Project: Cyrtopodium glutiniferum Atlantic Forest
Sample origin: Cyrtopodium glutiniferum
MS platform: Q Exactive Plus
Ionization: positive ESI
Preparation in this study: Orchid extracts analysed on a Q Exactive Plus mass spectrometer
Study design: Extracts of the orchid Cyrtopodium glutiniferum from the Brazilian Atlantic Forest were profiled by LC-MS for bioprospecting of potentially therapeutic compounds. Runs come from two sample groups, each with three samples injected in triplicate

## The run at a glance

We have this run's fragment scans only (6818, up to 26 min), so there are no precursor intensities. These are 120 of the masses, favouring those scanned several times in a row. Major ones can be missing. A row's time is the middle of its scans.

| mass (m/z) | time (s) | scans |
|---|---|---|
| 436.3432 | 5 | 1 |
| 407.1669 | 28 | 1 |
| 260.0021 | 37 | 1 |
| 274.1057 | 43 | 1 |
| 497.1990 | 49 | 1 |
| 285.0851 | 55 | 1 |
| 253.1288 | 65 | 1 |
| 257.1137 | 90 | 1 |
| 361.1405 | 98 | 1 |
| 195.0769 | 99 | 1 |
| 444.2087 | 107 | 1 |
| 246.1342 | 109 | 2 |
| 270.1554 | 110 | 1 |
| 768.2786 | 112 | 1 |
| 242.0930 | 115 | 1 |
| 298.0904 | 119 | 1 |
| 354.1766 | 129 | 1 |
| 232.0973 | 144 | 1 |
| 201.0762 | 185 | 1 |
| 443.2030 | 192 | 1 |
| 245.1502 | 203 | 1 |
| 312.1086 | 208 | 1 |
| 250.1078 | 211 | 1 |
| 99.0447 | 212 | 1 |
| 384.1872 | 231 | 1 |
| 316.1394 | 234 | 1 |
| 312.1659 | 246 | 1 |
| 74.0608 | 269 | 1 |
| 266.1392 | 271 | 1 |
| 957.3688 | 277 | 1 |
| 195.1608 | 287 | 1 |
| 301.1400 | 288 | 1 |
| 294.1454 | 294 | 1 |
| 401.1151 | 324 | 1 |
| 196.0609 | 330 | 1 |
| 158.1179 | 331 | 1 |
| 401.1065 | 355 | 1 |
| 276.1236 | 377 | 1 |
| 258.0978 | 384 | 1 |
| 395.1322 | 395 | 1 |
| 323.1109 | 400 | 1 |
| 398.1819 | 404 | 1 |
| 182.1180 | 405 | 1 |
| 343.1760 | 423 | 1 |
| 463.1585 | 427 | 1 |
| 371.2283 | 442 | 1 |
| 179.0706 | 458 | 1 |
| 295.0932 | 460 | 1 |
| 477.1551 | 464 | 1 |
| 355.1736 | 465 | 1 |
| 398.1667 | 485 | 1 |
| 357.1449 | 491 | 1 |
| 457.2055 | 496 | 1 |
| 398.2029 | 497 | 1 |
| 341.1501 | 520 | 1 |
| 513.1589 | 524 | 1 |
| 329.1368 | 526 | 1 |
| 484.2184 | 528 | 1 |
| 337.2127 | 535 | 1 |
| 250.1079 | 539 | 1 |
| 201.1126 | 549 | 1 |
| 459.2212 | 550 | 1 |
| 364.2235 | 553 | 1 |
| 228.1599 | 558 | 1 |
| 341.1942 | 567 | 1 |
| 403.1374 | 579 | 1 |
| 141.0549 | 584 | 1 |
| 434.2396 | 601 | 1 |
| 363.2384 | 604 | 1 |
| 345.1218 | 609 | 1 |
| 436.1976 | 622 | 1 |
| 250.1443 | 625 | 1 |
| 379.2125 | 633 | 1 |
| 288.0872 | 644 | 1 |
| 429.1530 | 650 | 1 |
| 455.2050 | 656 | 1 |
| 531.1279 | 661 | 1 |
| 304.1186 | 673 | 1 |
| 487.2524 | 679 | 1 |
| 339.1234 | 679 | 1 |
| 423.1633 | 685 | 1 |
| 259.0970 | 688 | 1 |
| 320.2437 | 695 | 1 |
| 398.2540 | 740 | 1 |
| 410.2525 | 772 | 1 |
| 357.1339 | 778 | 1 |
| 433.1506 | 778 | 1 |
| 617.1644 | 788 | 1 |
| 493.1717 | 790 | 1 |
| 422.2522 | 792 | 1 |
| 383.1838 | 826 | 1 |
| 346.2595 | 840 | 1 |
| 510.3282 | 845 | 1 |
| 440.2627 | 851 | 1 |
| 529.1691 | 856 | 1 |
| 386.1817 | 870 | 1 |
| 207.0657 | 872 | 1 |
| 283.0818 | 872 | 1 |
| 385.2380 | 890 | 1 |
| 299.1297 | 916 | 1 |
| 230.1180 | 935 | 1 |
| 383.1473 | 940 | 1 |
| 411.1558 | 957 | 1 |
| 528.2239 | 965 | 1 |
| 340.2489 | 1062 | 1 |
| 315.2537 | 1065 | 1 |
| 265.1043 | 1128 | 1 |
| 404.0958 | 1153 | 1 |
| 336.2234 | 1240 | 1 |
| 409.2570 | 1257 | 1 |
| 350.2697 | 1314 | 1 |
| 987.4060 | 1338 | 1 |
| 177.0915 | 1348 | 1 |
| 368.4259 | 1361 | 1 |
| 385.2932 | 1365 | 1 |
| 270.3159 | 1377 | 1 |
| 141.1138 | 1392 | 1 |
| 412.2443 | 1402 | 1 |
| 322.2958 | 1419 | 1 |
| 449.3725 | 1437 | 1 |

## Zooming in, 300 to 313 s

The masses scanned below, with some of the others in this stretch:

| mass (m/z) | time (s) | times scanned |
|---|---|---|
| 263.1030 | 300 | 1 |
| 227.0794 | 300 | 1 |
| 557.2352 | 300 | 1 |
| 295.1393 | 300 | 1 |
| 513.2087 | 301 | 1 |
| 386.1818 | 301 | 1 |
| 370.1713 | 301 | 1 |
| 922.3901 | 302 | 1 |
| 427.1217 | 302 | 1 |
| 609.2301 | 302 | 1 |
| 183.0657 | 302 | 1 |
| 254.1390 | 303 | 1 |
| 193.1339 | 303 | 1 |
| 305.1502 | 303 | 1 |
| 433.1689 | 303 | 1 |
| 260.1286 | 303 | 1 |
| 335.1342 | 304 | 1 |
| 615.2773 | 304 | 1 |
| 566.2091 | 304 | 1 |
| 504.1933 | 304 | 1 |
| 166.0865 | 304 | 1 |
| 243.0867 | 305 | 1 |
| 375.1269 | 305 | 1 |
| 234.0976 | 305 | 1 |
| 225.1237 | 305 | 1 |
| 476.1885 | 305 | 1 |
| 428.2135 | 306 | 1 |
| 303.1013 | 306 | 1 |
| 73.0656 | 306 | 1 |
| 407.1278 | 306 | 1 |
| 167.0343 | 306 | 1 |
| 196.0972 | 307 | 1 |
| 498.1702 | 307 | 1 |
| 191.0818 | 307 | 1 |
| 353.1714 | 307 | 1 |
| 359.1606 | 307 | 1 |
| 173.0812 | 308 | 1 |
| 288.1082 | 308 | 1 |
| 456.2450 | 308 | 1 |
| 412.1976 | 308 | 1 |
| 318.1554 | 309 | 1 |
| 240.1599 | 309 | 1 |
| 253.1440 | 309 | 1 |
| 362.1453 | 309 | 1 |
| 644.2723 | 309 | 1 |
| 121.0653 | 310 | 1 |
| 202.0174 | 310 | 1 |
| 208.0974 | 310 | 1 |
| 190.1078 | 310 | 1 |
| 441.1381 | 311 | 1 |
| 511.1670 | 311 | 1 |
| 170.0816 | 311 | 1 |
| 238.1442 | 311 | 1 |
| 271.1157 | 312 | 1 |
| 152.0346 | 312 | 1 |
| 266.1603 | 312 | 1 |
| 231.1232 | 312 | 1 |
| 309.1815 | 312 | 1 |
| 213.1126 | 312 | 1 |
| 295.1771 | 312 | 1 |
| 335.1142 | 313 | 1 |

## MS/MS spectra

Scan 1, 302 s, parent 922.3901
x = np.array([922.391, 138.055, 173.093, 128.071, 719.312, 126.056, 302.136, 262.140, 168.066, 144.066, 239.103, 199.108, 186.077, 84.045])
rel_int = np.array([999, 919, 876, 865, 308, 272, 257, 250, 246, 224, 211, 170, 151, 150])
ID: Peaks explained: 173.093 C7H13N2O3+, 138.055 C7H8NO2+, 128.071 C6H10NO2+, 126.056 C6H8NO2+. [M+H]+ of C37H59N7O20: (NAG)(anNAM)-AemA, CC(=O)NC1C(OC2C3COC(O3)C(NC(C)=O)C2OC(C)C(=O)NC(C)C(=O)NC(CCC(=O)NC(CCCC(N)C(=O)O)C(=O)NC(C)C(=O)O)C(=O)O)OC(CO)C(O)C1O, or an isomer much like it. Likely class: Carboxylic acids and derivatives.
Ranked candidates for C37H59N7O20 [M+H]+:
- (NAG)(anNAM)-AemA, CC(=O)NC1C(OC2C3COC(O3)C(NC(C)=O)C2OC(C)C(=O)NC(C)C(=O)NC(CCC(=O)NC(CCCC(N)C(=O)O)C(=O)NC(C)C(=O)O)C(=O)O)OC(CO)C(O)C1O (24%)
- CC(=O)NC1C(OC2C3COC(O3)C(NC(C)=O)C2OC(C)C(=O)NC(C)C(=O)NC(CCC(=O)O)C(=O)NC(CCCC(N)C(=O)O)C(=O)NC(C)C(=O)O)OC(CO)C(O)C1O (4%)
- other (72%)

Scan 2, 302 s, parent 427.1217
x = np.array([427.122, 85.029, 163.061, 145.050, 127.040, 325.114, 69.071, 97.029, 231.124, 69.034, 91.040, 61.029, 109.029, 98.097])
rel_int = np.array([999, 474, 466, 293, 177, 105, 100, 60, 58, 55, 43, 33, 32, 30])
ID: By mass alone: 145.050 C6H9O4+, 127.040 C6H7O3+, 97.029 C5H5O2+, 85.029 C4H5O2+, 69.071 C5H9+. Formula candidates: C17H24NaO11+, score 0.54. The first would be C17H24O11 as [M+Na]+. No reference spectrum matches.

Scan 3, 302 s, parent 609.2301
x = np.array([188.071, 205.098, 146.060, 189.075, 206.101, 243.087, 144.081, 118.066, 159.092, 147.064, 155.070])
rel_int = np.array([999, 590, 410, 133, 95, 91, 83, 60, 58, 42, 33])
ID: By mass alone: 159.092 C10H11N2+, 146.060 C9H8NO+, 144.081 C10H10N+, 118.066 C8H8N+. No confident formula. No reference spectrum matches.

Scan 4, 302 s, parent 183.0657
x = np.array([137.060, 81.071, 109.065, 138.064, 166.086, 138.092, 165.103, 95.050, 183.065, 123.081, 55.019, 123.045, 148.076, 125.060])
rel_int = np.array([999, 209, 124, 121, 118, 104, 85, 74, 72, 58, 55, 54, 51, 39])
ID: Fragments: 137.060 C8H9O2+, 81.071 C6H9+. C9H11O4+; most likely C9H10O4 as [M+H]+. No structure assigned.

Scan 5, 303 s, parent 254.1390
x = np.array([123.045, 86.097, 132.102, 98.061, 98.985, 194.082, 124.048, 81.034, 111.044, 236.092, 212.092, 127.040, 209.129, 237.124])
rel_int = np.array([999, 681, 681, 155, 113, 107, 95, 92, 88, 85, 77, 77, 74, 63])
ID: C13H20NO4+; most likely C13H19NO4 as [M+H]+. No structure assigned. Likely class: Carboxylic acids and derivatives.

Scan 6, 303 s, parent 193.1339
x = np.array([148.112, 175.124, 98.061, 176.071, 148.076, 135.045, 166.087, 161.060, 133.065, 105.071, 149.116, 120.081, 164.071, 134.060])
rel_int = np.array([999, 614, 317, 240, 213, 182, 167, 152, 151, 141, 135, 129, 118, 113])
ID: Fragment formulas: 175.124 C11H15N2+, 148.112 C10H14N+, 148.076 C9H10NO+, 133.065 C9H9O+, 105.071 C8H9+, 98.061 C5H8NO+. Ion formula C11H17N2O+; adduct and structure open.

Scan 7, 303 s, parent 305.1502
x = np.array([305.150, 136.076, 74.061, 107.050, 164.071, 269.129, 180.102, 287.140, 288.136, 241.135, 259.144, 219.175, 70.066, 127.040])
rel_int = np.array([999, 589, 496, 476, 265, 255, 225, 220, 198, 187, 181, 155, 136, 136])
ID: Ion formula C16H21N2O4+; adduct and structure open.

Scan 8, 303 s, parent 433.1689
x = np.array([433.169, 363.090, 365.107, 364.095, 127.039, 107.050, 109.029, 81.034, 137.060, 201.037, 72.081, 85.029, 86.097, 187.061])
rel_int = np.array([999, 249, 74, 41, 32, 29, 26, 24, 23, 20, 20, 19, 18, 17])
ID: Neutral losses: C5H8 to 365.107. C17H30NaO11+; most likely C17H30O11 as [M+Na]+. No structure assigned.

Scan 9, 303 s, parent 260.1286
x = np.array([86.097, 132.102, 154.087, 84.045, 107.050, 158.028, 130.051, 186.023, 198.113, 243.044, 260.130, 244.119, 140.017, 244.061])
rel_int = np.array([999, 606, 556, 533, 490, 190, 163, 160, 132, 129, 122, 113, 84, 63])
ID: Fragments: 154.087 C8H12NO2+, 86.097 C5H12N+, 84.045 C4H6NO+. C15H18NO3+; most likely C15H17NO3 as [M+H]+. No structure assigned.
Ranked candidates for C15H17NO3 [M+H]+:
- Oc1ccc(CCNCc2ccccc2O)cc1O (20%)
- other (80%)

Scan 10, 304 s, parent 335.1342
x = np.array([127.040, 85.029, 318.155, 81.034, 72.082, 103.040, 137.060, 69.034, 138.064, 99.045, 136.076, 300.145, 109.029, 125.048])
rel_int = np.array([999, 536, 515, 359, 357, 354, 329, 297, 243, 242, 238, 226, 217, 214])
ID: By mass alone: 127.040 C6H7O3+, 103.040 C4H7O3+, 85.029 C4H5O2+, 81.034 C5H5O+, 69.034 C4H5O+. No confident formula. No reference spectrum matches.

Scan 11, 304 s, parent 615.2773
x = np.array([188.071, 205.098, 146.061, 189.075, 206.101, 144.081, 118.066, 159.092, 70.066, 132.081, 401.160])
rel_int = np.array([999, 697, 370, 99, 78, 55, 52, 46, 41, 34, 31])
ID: By mass alone: 146.061 C9H8NO+, 144.081 C10H10N+, 118.066 C8H8N+. No confident formula. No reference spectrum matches.

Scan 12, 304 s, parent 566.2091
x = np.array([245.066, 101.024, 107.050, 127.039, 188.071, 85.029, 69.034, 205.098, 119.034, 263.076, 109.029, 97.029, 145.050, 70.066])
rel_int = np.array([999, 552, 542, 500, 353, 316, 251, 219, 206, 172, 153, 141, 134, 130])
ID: Peaks explained: 245.066 C10H13O7+, 188.071 C11H10NO2+, 127.039 C6H7O3+, 107.050 C7H7O+, 101.024 C4H5O3+, 85.029 C4H5O2+. Ion formula C23H36NO15+; adduct and structure open. Likely class: Saccharolipids.

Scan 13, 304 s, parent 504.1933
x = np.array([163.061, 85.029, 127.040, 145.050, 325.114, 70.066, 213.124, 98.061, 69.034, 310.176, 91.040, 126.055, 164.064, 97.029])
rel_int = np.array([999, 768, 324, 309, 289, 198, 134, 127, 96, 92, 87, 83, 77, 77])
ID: Assigned product ions: 163.061 C6H11O5+, 85.029 C4H5O2+. Best ion formula, uncertain: C18H34NO15+.

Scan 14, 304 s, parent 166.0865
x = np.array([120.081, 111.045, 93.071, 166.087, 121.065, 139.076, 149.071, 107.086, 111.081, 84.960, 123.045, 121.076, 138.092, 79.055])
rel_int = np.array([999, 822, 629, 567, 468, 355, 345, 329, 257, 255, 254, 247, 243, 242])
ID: Assigned product ions: 120.081 C8H10N+, 111.045 C6H7O2+, 93.071 C7H9+. Ion formula C9H12NO2+; adduct and structure open.

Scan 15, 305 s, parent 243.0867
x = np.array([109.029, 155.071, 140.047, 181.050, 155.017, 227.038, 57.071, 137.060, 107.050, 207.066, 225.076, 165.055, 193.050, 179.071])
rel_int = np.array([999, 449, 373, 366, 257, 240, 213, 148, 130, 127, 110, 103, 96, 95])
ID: Neutral losses: H2O to 225.076, 2 H2O to 207.066. Assigned ions: 181.050 C9H9O4+, 155.071 C8H11O3+, 109.029 C6H5O2+. [M+H]+ of C11H14O6; a weak lead is 2,3-dihydroxy-1-(4-hydroxy-3,5-dimethoxyphenyl)propan-1-one, COc1cc(C(=O)C(O)CO)cc(OC)c1O or something close to it.
Ranked candidates for C11H14O6 [M+H]+:
- 2,3-dihydroxy-1-(4-hydroxy-3,5-dimethoxyphenyl)propan-1-one, COc1cc(C(=O)C(O)CO)cc(OC)c1O (26%)
- methyl 2-hydroxy-2-(4-hydroxy-3,5-dimethoxyphenyl)acetate, COC(=O)C(O)c1cc(OC)c(O)c(OC)c1 (4%)
- other (70%)

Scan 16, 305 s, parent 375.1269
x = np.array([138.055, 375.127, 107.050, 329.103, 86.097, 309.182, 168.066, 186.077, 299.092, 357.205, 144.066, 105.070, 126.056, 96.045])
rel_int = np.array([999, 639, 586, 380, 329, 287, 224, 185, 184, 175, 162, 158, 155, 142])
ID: By mass alone: 168.066 C8H10NO3+, 144.066 C6H10NO3+, 138.055 C7H8NO2+, 107.050 C7H7O+, 86.097 C5H12N+. Possible markers: 86.097 (leucine or isoleucine immonium). No confident formula. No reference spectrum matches.

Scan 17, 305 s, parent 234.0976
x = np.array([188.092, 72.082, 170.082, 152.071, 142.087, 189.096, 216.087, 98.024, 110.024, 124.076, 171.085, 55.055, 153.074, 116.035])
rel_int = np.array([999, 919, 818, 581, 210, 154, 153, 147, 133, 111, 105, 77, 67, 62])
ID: Neutral losses: H2O to 216.087, CH2O2 to 188.092, CH2O2 + H2O to 170.082. [M+H]+ of C9H15NO6; a weak lead is CC(C)C(NC(=O)C(O)CC(=O)O)C(=O)O or something close to it. Likely class: Carboxylic acids and derivatives.
Ranked candidates for C9H15NO6 [M+H]+:
- CC(C)C(NC(=O)C(O)CC(=O)O)C(=O)O (49%)
- CC(C)C(NC(=O)CC(O)C(=O)O)C(=O)O (15%)
- other (36%)

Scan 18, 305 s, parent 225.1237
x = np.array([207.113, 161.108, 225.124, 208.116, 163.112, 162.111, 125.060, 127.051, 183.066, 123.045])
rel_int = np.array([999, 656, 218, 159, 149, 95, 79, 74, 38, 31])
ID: C11H17N2O3+; most likely C11H16N2O3 as [M+H]+. No structure assigned.

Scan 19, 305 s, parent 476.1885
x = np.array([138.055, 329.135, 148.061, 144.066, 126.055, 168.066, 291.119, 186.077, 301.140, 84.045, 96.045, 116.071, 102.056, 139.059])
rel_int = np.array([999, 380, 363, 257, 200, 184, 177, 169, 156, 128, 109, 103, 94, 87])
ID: Assigned product ions: 329.135 C14H21N2O7+, 168.066 C8H10NO3+, 148.061 C5H10NO4+, 144.066 C6H10NO3+, 138.055 C7H8NO2+, 126.055 C6H8NO2+. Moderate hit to (anNAM)-Ae, CC(=O)NC1C2OCC(O2)C(O)C1OC(C)C(=O)NC(C)C(=O)NC(CCC(=O)O)C(=O)O; C19H29N3O11 as [M+H]+. The formula is firmer than the structure. Compound class: Organic acids and derivatives > Carboxylic acids and derivatives.

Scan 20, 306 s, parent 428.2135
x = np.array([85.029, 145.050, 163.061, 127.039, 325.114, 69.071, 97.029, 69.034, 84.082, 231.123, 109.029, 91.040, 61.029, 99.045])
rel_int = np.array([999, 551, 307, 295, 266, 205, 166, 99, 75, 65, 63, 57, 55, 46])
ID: Elutes with scan 8, and the two masses fit one molecule, C17H30O11, as [M+Na]+ there and [M+NH4]+ here. That would make the ion C17H34NO11+.
Ranked candidates for C17H30O11 [M+NH4]+:
- CC(C)=CCOC1OC(COC2OC(CO)C(O)C(O)C2O)C(O)C(O)C1O (35%)
- Lentztrehalose B, CC(C)=CCOC1C(CO)OC(OC2OC(CO)C(O)C(O)C2O)C(O)C1O (3%)
- other (62%)

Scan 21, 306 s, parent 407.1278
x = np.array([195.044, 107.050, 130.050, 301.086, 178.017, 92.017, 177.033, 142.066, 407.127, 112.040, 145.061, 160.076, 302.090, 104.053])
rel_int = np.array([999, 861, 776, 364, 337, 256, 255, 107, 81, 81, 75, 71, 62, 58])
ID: C19H23N2O6S+; most likely C19H22N2O6S as [M+H]+. No structure assigned. Likely class: Carboxylic acids and derivatives.

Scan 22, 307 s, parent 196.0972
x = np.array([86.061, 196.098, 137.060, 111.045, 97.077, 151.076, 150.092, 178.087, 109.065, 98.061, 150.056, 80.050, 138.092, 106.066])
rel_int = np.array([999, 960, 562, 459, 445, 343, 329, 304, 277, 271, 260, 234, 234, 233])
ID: Ion formula C10H14NO3+; adduct and structure open.

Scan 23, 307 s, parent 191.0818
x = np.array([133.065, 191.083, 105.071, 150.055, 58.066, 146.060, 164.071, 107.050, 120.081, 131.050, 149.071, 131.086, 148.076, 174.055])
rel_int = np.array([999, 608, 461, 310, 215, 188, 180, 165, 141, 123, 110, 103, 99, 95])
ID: Ion formula C10H11N2O2+; adduct and structure open.

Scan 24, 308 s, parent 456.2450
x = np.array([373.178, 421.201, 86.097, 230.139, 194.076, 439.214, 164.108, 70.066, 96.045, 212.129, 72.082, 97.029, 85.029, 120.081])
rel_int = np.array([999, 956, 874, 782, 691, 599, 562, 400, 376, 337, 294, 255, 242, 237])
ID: By mass alone: 164.108 C10H14NO+, 97.029 C5H5O2+, 96.045 C5H6NO+, 86.097 C5H12N+, 72.082 C4H10N+. Possible markers: 86.097 (leucine or isoleucine immonium). No confident formula. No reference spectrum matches.

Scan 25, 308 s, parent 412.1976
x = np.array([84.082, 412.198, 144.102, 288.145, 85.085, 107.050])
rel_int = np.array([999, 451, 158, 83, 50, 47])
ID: C20H30NO8+; most likely C20H29NO8 as [M+H]+. No structure assigned.

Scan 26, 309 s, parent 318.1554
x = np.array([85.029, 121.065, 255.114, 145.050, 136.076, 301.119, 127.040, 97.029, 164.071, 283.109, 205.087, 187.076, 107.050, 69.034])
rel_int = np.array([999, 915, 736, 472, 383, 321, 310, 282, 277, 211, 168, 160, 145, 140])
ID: Ion formula C14H24NO7+; adduct and structure open.

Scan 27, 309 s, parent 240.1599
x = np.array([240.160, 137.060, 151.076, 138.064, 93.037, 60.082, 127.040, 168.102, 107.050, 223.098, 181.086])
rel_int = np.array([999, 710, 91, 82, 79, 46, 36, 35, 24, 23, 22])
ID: Best ion formula, uncertain: C13H22NO3+.

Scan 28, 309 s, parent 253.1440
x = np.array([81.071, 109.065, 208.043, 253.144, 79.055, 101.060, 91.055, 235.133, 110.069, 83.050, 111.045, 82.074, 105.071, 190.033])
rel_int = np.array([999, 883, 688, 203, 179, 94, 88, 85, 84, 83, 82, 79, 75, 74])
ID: Ion formula C14H21O4+; adduct and structure open.

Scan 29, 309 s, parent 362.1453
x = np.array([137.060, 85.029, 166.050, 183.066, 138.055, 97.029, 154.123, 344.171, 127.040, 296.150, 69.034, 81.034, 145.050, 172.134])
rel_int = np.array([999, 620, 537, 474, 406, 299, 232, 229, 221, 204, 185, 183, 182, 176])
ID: Fragment formulas: 137.060 C8H9O2+, 85.029 C4H5O2+. Ion formula C15H24NO9+; adduct and structure open.

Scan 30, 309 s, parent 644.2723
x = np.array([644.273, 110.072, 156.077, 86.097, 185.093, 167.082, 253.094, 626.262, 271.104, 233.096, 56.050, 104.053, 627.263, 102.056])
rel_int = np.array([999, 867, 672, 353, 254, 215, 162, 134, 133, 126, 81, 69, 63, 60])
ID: C26H42N7O10S+; most likely C26H41N7O10S as [M+H]+. No structure assigned. Likely class: Carboxylic acids and derivatives.

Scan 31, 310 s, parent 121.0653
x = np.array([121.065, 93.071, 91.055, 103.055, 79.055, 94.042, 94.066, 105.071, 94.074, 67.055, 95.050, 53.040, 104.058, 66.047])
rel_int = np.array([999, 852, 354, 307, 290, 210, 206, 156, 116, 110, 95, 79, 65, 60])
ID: Ion formula C8H9O+; adduct and structure open. Likely class: Benzene and substituted derivatives.

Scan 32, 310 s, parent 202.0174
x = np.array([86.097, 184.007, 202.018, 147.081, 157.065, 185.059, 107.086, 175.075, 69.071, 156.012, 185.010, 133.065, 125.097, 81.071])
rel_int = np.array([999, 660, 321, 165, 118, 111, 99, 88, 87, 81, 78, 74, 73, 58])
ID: Neutral losses: H2O to 184.007. No confident formula. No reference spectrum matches.

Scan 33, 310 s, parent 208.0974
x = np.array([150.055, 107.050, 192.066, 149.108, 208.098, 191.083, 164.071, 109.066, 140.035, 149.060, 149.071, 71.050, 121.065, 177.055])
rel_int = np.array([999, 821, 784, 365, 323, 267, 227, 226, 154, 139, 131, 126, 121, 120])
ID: Ion formula C11H14NO3+; adduct and structure open.

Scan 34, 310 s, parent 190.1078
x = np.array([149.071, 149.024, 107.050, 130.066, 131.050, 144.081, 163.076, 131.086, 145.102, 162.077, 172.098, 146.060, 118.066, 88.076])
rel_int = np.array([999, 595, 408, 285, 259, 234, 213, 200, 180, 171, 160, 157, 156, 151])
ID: Neutral losses: H2O to 172.098, C2H4 to 162.077. Assigned ions: 172.098 C8H14NO3+, 162.077 C6H12NO4+, 107.050 C7H7O+. Best ion formula, uncertain: C8H16NO4+. Much of the strong signal is not assigned to this ion.

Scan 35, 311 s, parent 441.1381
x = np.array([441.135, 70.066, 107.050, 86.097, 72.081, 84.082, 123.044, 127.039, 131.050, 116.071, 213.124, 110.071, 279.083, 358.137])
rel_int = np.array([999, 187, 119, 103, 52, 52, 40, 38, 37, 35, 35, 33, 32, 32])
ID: By mass alone: 116.071 C5H10NO2+, 107.050 C7H7O+, 86.097 C5H12N+, 84.082 C5H10N+, 72.081 C4H10N+. Possible markers: 86.097 (leucine or isoleucine immonium), 84.082 (lysine or pipecolate immonium). No confident formula. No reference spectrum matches.

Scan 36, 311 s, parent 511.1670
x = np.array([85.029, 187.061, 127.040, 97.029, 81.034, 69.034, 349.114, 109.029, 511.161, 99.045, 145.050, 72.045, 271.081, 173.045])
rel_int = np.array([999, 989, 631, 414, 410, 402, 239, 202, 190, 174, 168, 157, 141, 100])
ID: Fragment formulas: 187.061 C8H11O5+, 127.040 C6H7O3+, 97.029 C5H5O2+, 85.029 C4H5O2+, 81.034 C5H5O+, 69.034 C4H5O+. Ion formula C20H31O15+; adduct and structure open.

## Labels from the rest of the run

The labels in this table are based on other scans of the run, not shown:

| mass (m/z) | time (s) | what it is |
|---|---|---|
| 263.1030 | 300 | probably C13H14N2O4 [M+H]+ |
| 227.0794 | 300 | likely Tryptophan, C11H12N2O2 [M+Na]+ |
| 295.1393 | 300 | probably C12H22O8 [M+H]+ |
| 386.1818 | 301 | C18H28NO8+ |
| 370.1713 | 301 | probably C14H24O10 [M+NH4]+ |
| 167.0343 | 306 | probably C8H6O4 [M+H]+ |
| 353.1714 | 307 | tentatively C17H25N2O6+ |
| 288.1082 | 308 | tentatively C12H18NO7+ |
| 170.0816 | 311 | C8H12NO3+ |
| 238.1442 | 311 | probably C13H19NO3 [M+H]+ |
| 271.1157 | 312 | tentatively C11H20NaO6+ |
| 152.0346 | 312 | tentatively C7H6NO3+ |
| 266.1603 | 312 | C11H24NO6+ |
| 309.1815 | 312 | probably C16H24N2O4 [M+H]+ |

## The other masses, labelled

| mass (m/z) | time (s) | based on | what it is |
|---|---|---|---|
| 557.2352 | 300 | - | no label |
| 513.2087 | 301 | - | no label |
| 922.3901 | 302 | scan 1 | (NAG)(anNAM)-AemA or an isomer, C37H59N7O20 [M+H]+ |
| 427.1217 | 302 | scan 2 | no label |
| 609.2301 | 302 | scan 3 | no label |
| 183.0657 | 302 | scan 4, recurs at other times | probably C9H10O4 [M+H]+ (perhaps background, or a peak's tail) |
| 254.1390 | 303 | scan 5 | probably C13H19NO4 [M+H]+ |
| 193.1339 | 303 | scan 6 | C11H17N2O+ |
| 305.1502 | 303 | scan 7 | C16H21N2O4+ |
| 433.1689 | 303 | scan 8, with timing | probably [M+Na]+ of the molecule that gives 428.2135 (C17H30O11) |
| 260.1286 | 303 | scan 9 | probably C15H17NO3 [M+H]+ |
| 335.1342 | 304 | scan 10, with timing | probably [M+H-H2O]+ of the molecule that gives 370.1713 (C14H24O10) |
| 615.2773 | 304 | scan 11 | no label |
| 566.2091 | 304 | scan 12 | C23H36NO15+ |
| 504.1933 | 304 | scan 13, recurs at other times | tentatively C18H34NO15+ (perhaps background, or a peak's tail) |
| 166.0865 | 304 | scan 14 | C9H12NO2+ |
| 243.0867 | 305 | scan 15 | tentatively 2,3-dihydroxy-1-(4-hydroxy-3,5-dimethoxyphenyl)propan-1-one or an isomer, C11H14O6 [M+H]+ |
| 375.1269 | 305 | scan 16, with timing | probably [M+Na]+ of the molecule that gives 370.1713 (C14H24O10) |
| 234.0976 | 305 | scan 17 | tentatively CC(C)C(NC(=O)C(O)CC(=O)O)C(=O)O or an isomer, C9H15NO6 [M+H]+ |
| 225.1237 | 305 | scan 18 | probably C11H16N2O3 [M+H]+ |
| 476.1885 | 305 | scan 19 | tentatively (anNAM)-Ae or an isomer, C19H29N3O11 [M+H]+ |
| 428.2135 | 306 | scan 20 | probably C17H30O11 [M+NH4]+ |
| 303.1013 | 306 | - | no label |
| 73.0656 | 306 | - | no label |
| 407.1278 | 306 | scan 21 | probably C19H22N2O6S [M+H]+ |
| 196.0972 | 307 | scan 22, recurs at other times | C10H14NO3+ (perhaps background, or a peak's tail) |
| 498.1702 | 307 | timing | probably [M+Na]+ of the molecule that gives 476.1885 (tentatively (anNAM)-Ae or an isomer) |
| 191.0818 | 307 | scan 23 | C10H11N2O2+ |
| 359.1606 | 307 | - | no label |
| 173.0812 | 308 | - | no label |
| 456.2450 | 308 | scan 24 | no label |
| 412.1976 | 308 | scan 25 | probably C20H29NO8 [M+H]+ |
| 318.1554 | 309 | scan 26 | C14H24NO7+ |
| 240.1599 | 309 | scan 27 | tentatively C13H22NO3+ |
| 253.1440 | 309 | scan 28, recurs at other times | C14H21O4+ (perhaps background, or a peak's tail) |
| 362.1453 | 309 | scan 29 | C15H24NO9+ |
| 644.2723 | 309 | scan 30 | probably C26H41N7O10S [M+H]+ |
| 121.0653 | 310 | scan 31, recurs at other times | C8H9O+ (perhaps background, or a peak's tail) |
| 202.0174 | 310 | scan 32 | no label |
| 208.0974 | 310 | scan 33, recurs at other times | C11H14NO3+ (perhaps background, or a peak's tail) |
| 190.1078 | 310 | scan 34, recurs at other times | tentatively C8H16NO4+ (the spectrum may be mixed) (perhaps background, or a peak's tail) |
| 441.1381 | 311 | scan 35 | no label |
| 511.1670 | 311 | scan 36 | C20H31O15+ |
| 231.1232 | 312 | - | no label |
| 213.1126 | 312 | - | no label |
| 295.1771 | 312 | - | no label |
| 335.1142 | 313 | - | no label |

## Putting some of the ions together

- At 301 s, 3 masses probably come from one molecule, C14H24O10: 370.1713 [M+NH4]+, 375.1269 [M+Na]+ and 335.1342 [M+H-H2O]+.
- At 305 s, 2 masses probably come from one molecule, tentatively (anNAM)-Ae or an isomer (C19H29N3O11): 476.1885 [M+H]+ and 498.1702 [M+Na]+.
- At 306 s, 2 masses probably come from one molecule, C17H30O11: 428.2135 [M+NH4]+ and 433.1689 [M+Na]+.